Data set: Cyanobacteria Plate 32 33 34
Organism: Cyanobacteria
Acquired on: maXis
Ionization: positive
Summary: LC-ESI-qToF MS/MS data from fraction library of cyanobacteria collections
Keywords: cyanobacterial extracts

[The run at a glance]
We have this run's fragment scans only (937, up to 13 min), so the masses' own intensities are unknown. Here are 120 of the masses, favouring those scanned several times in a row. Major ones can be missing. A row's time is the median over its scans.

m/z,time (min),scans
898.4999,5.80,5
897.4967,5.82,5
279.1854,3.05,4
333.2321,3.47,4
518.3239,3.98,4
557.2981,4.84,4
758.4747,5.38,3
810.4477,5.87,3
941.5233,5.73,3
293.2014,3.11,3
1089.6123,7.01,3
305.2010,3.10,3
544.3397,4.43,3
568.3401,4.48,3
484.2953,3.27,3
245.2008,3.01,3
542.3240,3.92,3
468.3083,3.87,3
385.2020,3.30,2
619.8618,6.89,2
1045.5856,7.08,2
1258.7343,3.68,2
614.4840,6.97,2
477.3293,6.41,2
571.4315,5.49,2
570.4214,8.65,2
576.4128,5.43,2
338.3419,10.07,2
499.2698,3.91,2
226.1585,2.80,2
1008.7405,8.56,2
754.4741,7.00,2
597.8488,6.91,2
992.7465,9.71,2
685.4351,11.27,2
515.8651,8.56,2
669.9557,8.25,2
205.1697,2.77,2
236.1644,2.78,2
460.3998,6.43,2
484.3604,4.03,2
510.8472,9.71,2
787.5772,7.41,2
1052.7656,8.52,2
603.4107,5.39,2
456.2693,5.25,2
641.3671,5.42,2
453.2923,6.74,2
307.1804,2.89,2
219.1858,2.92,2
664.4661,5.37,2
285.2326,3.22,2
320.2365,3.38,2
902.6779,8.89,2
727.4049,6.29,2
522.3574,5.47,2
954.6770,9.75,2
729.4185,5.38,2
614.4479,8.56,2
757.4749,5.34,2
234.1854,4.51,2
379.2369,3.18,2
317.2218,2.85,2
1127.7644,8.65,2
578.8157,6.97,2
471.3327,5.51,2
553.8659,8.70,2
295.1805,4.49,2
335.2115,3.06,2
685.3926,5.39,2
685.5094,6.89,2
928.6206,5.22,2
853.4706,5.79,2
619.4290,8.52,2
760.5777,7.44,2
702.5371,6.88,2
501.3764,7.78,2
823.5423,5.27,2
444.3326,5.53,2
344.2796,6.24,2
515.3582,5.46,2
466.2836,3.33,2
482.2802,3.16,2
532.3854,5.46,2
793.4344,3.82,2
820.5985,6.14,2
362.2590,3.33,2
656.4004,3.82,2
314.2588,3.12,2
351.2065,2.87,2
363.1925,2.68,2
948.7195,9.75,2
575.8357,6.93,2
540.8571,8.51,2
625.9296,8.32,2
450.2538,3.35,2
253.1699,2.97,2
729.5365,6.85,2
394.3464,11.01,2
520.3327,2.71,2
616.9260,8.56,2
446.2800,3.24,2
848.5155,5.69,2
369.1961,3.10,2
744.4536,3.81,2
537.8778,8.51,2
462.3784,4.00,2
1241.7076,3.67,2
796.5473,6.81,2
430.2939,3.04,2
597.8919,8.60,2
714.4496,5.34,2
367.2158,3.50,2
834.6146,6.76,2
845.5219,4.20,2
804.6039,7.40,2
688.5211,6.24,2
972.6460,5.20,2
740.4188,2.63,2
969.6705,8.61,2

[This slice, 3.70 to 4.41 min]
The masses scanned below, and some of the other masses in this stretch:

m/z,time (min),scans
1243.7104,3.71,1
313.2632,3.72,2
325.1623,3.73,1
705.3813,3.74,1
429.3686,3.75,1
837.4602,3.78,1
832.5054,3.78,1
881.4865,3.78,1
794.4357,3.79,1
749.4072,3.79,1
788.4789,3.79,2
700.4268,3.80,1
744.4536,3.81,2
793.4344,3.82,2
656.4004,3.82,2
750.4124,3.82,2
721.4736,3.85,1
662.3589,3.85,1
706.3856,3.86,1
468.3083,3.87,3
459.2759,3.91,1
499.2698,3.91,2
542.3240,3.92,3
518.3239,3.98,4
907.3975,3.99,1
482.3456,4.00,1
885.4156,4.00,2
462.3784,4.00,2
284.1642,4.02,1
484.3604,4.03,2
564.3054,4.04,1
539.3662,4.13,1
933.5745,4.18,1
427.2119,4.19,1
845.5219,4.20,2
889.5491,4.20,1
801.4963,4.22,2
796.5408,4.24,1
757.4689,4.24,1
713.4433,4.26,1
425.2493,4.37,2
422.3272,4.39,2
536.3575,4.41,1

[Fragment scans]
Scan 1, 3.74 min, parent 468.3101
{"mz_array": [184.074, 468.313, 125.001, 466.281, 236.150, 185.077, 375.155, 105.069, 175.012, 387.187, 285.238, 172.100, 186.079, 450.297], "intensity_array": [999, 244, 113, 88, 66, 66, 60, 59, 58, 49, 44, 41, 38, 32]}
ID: Ion formula C22H47NO7P+; adduct and structure open. Class: Glycerophospholipids.
Assigned peaks: m/z 105.069 C8H9+; m/z 125.001 C2H6O4P+; m/z 184.074 C5H15NO4P+; m/z 468.313 precursor

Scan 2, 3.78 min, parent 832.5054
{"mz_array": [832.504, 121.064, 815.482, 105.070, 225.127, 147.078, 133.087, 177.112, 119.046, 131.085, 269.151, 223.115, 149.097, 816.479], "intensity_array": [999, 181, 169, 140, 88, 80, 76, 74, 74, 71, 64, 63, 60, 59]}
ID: Best ion formula, uncertain: C42H74NO15+.
Assigned peaks: m/z 105.070 C8H9+; m/z 121.064 C8H9O+; m/z 131.085 C10H11+; m/z 133.087 C6H13O3+; m/z 149.097 C10H13O+; m/z 225.127 C16H17O+; m/z 815.482 C42H71O15+ loss of NH3; m/z 816.479 C41H70NO15+ loss of CH4; m/z 832.504 precursor

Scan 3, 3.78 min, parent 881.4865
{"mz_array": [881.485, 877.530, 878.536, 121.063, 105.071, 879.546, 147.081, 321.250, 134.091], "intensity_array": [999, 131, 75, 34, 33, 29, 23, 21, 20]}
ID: Best ion formula, uncertain: C44H74NaO16+. Another ion of the same compound would help confirm this.

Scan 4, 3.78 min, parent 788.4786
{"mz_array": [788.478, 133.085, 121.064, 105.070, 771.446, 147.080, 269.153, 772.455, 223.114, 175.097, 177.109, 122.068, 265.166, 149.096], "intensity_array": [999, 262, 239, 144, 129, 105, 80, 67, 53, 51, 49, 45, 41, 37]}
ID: Likely formula C40H66O14 ([M+NH4]+, ion C40H70NO14+).
Assigned peaks: m/z 105.070 C8H9+; m/z 121.064 C8H9O+; m/z 133.085 C6H13O3+; m/z 147.080 C10H11O+; m/z 149.096 C10H13O+; m/z 175.097 C8H15O4+; m/z 265.166 C15H23NO3+•; m/z 269.153 C18H21O2+; m/z 788.478 precursor

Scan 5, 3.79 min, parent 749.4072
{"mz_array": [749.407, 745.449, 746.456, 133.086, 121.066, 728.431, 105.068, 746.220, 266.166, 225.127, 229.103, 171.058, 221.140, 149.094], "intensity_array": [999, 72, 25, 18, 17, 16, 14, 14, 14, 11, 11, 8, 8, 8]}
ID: Ion formula C38H62NaO13+; adduct and structure open. Another ion of the same compound would help confirm this.

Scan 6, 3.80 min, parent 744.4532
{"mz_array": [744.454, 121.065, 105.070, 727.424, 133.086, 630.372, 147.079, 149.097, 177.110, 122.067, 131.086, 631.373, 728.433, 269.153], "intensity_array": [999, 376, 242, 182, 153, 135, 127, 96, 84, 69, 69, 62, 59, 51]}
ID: Likely formula C38H62O13 ([M+NH4]+, ion C38H66NO13+).
Possible structures for C38H62O13 [M+NH4]+ (probability): 0.09 OCCOCCOCCOCCOCCOCCOCCOCCOCCOCCOCCOCCOc1ccc(CCc2ccccc2)cc1 (in silico); 0.04 CC(c1ccccc1)c1ccc(OCCOCCOCCOCCOCCOCCOCCOCCOCCOCCOCCOCCO)cc1 (in silico); 0.03 OCCOCCOCCOCCOCCOCCOCCOCCOCCOCCOCCOCCOc1ccccc1CCc1ccccc1 (in silico); 0.84 other
Assigned peaks: m/z 105.070 C8H9+; m/z 121.065 C8H9O+; m/z 131.086 C10H11+; m/z 133.086 C6H13O3+; m/z 149.097 C10H13O+; m/z 269.153 C18H21O2+; m/z 630.372 C36H54O9+•; m/z 727.424 C38H63O13+ loss of NH3; m/z 728.433 C38H64O13+•; m/z 744.454 precursor

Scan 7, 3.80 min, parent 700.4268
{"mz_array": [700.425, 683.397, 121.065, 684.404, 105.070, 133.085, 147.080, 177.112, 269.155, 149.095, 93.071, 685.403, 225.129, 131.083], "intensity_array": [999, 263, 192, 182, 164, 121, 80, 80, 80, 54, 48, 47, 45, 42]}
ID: Precursor loses NH3 to 683.397. Low-mass fragments fit 105.070 C8H9+. Formula: undetermined. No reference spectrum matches.

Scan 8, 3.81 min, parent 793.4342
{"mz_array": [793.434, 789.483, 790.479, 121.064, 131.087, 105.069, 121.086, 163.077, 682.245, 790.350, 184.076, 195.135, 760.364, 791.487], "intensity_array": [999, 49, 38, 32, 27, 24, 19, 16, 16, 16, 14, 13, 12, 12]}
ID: Elutes with scan 4, and the two masses fit one molecule, C40H66O14, as [M+NH4]+ there and [M+Na]+ here. That would make the ion C40H66NaO14+.

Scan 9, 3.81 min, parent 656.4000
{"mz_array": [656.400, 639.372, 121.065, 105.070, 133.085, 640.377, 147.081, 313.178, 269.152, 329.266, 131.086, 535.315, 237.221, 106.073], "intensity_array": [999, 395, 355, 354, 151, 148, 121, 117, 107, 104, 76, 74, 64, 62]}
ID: Precursor loses NH3 to 639.372. Low-mass fragments fit 131.086 C10H11+, 105.070 C8H9+. Formula: undetermined. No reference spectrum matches.

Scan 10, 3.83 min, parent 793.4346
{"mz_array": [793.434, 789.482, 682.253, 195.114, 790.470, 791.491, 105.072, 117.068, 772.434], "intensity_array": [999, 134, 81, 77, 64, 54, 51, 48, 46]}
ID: Comes out with scan 4, and the two masses fit one molecule, C40H66O14, as [M+NH4]+ there and [M+Na]+ here. That would make the ion C40H66NaO14+.

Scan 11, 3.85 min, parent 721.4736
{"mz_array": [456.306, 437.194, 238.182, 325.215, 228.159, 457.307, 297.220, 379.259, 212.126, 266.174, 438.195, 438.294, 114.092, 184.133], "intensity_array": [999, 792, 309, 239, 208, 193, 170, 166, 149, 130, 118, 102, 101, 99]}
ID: Low-mass fragments fit 114.092 C6H12NO+. Ranked ion formulas (unconfirmed): C38H65N4O9+, score 0.12. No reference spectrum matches.

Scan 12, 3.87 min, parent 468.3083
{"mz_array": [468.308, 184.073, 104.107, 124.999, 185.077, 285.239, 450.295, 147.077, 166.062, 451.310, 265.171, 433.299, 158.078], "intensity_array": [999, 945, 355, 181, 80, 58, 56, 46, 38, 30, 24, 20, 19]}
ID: Lipid: LPC 14:0 (C22H46NO7P, [M+H]+). Branching and the place of the chain on the backbone are not determined.
Assigned peaks: m/z 104.107 C5H14NO+; m/z 124.999 C2H6O4P+; m/z 166.062 C5H13NO3P+; m/z 184.073 C5H15NO4P+; m/z 450.295 C22H45NO6P+ loss of H2O; m/z 468.308 precursor

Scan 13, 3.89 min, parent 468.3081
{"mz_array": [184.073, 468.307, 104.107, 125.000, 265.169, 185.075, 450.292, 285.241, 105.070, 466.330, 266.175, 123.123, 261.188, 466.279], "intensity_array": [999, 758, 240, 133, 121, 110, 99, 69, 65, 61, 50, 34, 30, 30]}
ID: Level 3: LPC 14:0 | C22H46NO7P | [M+H]+. The spectrum gives chain length, not branching or attachment site.
Assigned peaks: m/z 104.107 C5H14NO+; m/z 105.070 C8H9+; m/z 125.000 C2H6O4P+; m/z 184.073 C5H15NO4P+; m/z 285.241 C17H33O3+ loss of C5H14NO4P; m/z 468.307 precursor

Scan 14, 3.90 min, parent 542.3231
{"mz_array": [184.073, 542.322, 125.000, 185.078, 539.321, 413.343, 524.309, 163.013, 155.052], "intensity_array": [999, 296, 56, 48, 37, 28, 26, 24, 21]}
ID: Ion formula C28H49NO7P+; adduct and structure open.
Assigned peaks: m/z 125.000 C2H6O4P+; m/z 184.073 C5H15NO4P+; m/z 542.322 precursor

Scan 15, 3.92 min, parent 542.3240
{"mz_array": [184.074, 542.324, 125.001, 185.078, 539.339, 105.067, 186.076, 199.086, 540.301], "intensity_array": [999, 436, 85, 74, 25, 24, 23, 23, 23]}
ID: Probably LPC 20:5, C28H48NO7P, as [M+H]+.
Assigned peaks: m/z 125.001 C2H6O4P+; m/z 184.074 C5H15NO4P+; m/z 542.324 precursor

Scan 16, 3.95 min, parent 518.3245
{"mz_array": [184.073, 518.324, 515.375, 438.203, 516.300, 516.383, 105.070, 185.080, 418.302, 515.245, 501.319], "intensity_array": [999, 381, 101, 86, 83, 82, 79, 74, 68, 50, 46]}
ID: Probably LPC 18:3, C26H48NO7P, as [M+H]+.
Assigned peaks: m/z 105.070 C8H9+; m/z 184.073 C5H15NO4P+; m/z 185.080 C9H13O4+; m/z 518.324 precursor

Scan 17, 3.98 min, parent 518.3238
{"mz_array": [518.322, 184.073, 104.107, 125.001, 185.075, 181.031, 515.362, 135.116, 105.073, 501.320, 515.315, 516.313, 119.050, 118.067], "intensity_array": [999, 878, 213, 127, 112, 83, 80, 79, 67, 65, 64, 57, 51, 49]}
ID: Fragments are those of a lysophosphatidylcholine. Mass fits LPC 18:3, C26H48NO7P, as [M+H]+.
Assigned peaks: m/z 104.107 C5H14NO+; m/z 135.116 C10H15+; m/z 184.073 C5H15NO4P+; m/z 518.322 precursor

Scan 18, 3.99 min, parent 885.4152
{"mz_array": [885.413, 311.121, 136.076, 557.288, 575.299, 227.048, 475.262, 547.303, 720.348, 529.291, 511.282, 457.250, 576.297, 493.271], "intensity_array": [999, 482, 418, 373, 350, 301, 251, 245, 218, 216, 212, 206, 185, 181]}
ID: Low-mass fragments fit 136.076 C8H10NO+. Formula: undetermined. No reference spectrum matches.

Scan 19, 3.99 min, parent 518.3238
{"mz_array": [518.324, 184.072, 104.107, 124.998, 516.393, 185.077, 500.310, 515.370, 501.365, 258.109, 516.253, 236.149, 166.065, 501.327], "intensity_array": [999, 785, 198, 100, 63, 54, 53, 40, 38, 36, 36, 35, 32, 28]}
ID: LPC 18:3, C26H48NO7P, [M+H]+; lysophosphatidylcholine by its class-specific fragments.
Assigned peaks: m/z 104.107 C5H14NO+; m/z 166.065 C12H8N+; m/z 184.072 C5H15NO4P+; m/z 258.109 C8H21NO6P+; m/z 500.310 C26H47NO6P+ loss of H2O; m/z 518.324 precursor

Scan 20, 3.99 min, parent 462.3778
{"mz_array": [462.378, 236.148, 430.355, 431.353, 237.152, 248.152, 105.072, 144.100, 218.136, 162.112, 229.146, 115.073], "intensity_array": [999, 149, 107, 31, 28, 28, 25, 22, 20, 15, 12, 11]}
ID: Ranked ion formulas (unconfirmed): C25H52NO6+, score 0.22. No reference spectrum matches.

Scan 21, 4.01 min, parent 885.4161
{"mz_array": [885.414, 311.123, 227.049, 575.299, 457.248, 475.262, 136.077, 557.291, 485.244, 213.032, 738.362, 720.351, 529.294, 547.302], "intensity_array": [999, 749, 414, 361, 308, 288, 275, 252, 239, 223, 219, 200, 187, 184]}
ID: Low-mass fragments fit 136.077 C8H10NO+. Formula: undetermined. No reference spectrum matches.

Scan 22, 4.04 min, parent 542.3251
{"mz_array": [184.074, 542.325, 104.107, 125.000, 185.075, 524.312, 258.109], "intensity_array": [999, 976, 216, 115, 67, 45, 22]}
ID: Lipid: LPC 20:5 (C28H48NO7P, [M+H]+).
Assigned peaks: m/z 104.107 C5H14NO+; m/z 125.000 C2H6O4P+; m/z 184.074 C5H15NO4P+; m/z 524.312 C28H47NO6P+ loss of H2O; m/z 542.325 precursor

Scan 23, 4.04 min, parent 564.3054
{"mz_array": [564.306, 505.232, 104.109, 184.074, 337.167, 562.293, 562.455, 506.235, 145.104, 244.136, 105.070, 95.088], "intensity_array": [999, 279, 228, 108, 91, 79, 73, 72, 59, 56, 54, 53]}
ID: Probably LPC 20:5, C28H48NO7P, as [M+Na]+.
Assigned peaks: m/z 105.070 C8H9+; m/z 505.232 C25H39NaO7P+ loss of C3H9N; m/z 564.306 precursor

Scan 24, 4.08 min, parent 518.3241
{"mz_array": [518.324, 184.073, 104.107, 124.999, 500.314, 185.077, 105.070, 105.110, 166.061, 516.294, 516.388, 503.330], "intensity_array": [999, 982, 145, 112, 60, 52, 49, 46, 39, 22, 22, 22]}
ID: Level 3: LPC 18:3 | C26H48NO7P | [M+H]+.
Assigned peaks: m/z 104.107 C5H14NO+; m/z 105.070 C8H9+; m/z 124.999 C2H6O4P+; m/z 184.073 C5H15NO4P+; m/z 500.314 C26H47NO6P+ loss of H2O; m/z 518.324 precursor

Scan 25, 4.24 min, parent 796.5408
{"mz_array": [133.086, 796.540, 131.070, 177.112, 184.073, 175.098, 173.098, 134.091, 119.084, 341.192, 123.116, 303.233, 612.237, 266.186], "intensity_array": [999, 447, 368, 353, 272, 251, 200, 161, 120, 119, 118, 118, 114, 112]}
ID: Low-mass fragments fit 133.086 C6H13O3+. Formula: undetermined. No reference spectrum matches.

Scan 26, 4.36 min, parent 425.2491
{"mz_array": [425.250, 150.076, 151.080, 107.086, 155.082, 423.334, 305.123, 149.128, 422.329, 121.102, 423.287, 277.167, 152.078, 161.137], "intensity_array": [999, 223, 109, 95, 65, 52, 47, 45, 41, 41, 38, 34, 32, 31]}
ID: Low-mass fragments fit 149.128 C6H17N2O2+, 121.102 C9H13+, 107.086 C8H11+. Formula: undetermined. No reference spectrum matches.

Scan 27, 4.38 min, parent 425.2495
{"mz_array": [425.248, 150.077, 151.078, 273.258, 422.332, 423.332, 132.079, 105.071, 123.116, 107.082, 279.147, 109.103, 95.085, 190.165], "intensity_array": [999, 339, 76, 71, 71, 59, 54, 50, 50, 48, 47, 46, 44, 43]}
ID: Low-mass fragments fit 123.116 C9H15+, 95.085 C7H11+. Formula: undetermined. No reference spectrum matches.

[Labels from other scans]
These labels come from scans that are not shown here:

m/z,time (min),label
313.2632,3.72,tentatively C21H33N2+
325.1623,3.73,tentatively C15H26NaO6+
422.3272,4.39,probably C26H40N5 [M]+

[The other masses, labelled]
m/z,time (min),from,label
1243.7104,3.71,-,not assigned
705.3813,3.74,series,"likely an ethoxylated polymer, one of a series with steps of C2H4O"
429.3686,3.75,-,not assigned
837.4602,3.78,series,"likely an ethoxylated polymer, one of a series with steps of C2H4O"
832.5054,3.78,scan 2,"tentatively C42H74NO15+, in a PEG-type series, so probably a contaminant"
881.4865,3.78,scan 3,"tentatively C44H74NaO16+, in a PEG-type series, so probably a contaminant"
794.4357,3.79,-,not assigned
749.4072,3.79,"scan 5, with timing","probably [M+Na]+ of the molecule that gives 744.4536 (C38H62O13), in a PEG-type series, so probably a contaminant"
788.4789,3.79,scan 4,"probably C40H66O14 [M+NH4]+, in a PEG-type series, so probably a contaminant"
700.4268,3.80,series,"likely an ethoxylated polymer, one of a series with steps of C2H4O"
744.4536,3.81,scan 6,"probably C38H62O13 [M+NH4]+, in a PEG-type series, so probably a contaminant"
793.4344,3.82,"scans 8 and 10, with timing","probably [M+Na]+ of the molecule that gives 788.4789 (C40H66O14), in a PEG-type series, so probably a contaminant"
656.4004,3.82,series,"likely an ethoxylated polymer, one of a series with steps of C2H4O"
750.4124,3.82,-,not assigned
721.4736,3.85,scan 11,not assigned
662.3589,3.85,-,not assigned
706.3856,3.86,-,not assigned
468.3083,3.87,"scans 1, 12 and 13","LPC 14:0, C22H46NO7P [M+H]+"
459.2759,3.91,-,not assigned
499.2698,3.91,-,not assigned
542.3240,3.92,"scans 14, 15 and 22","likely LPC 20:5, C28H48NO7P [M+H]+"
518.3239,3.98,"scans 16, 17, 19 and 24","likely LPC 18:3, C26H48NO7P [M+H]+"
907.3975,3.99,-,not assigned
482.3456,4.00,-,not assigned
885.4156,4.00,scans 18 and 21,not assigned
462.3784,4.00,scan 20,not assigned
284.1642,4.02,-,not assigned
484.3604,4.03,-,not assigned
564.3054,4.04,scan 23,"likely LPC 20:5, C28H48NO7P [M+Na]+"
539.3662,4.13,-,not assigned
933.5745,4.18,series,"likely an ethoxylated polymer, one of a series with steps of C2H4O"
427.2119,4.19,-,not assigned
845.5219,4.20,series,"likely an ethoxylated polymer, one of a series with steps of C2H4O"
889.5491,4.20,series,"likely an ethoxylated polymer, one of a series with steps of C2H4O"
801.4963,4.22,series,"likely an ethoxylated polymer, one of a series with steps of C2H4O"
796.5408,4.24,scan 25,not assigned
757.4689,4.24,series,"likely an ethoxylated polymer, one of a series with steps of C2H4O"
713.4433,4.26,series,"likely an ethoxylated polymer, one of a series with steps of C2H4O"
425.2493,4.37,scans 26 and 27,not assigned
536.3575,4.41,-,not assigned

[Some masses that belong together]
- At 3.79 min, 2 masses probably come from one molecule, C40H66O14, in a PEG-type series, so probably a contaminant: 788.4789 [M+NH4]+ and 793.4344 [M+Na]+.
- At 3.81 min, 2 masses probably come from one molecule, C38H62O13, in a PEG-type series, so probably a contaminant: 744.4536 [M+NH4]+ and 749.4072 [M+Na]+.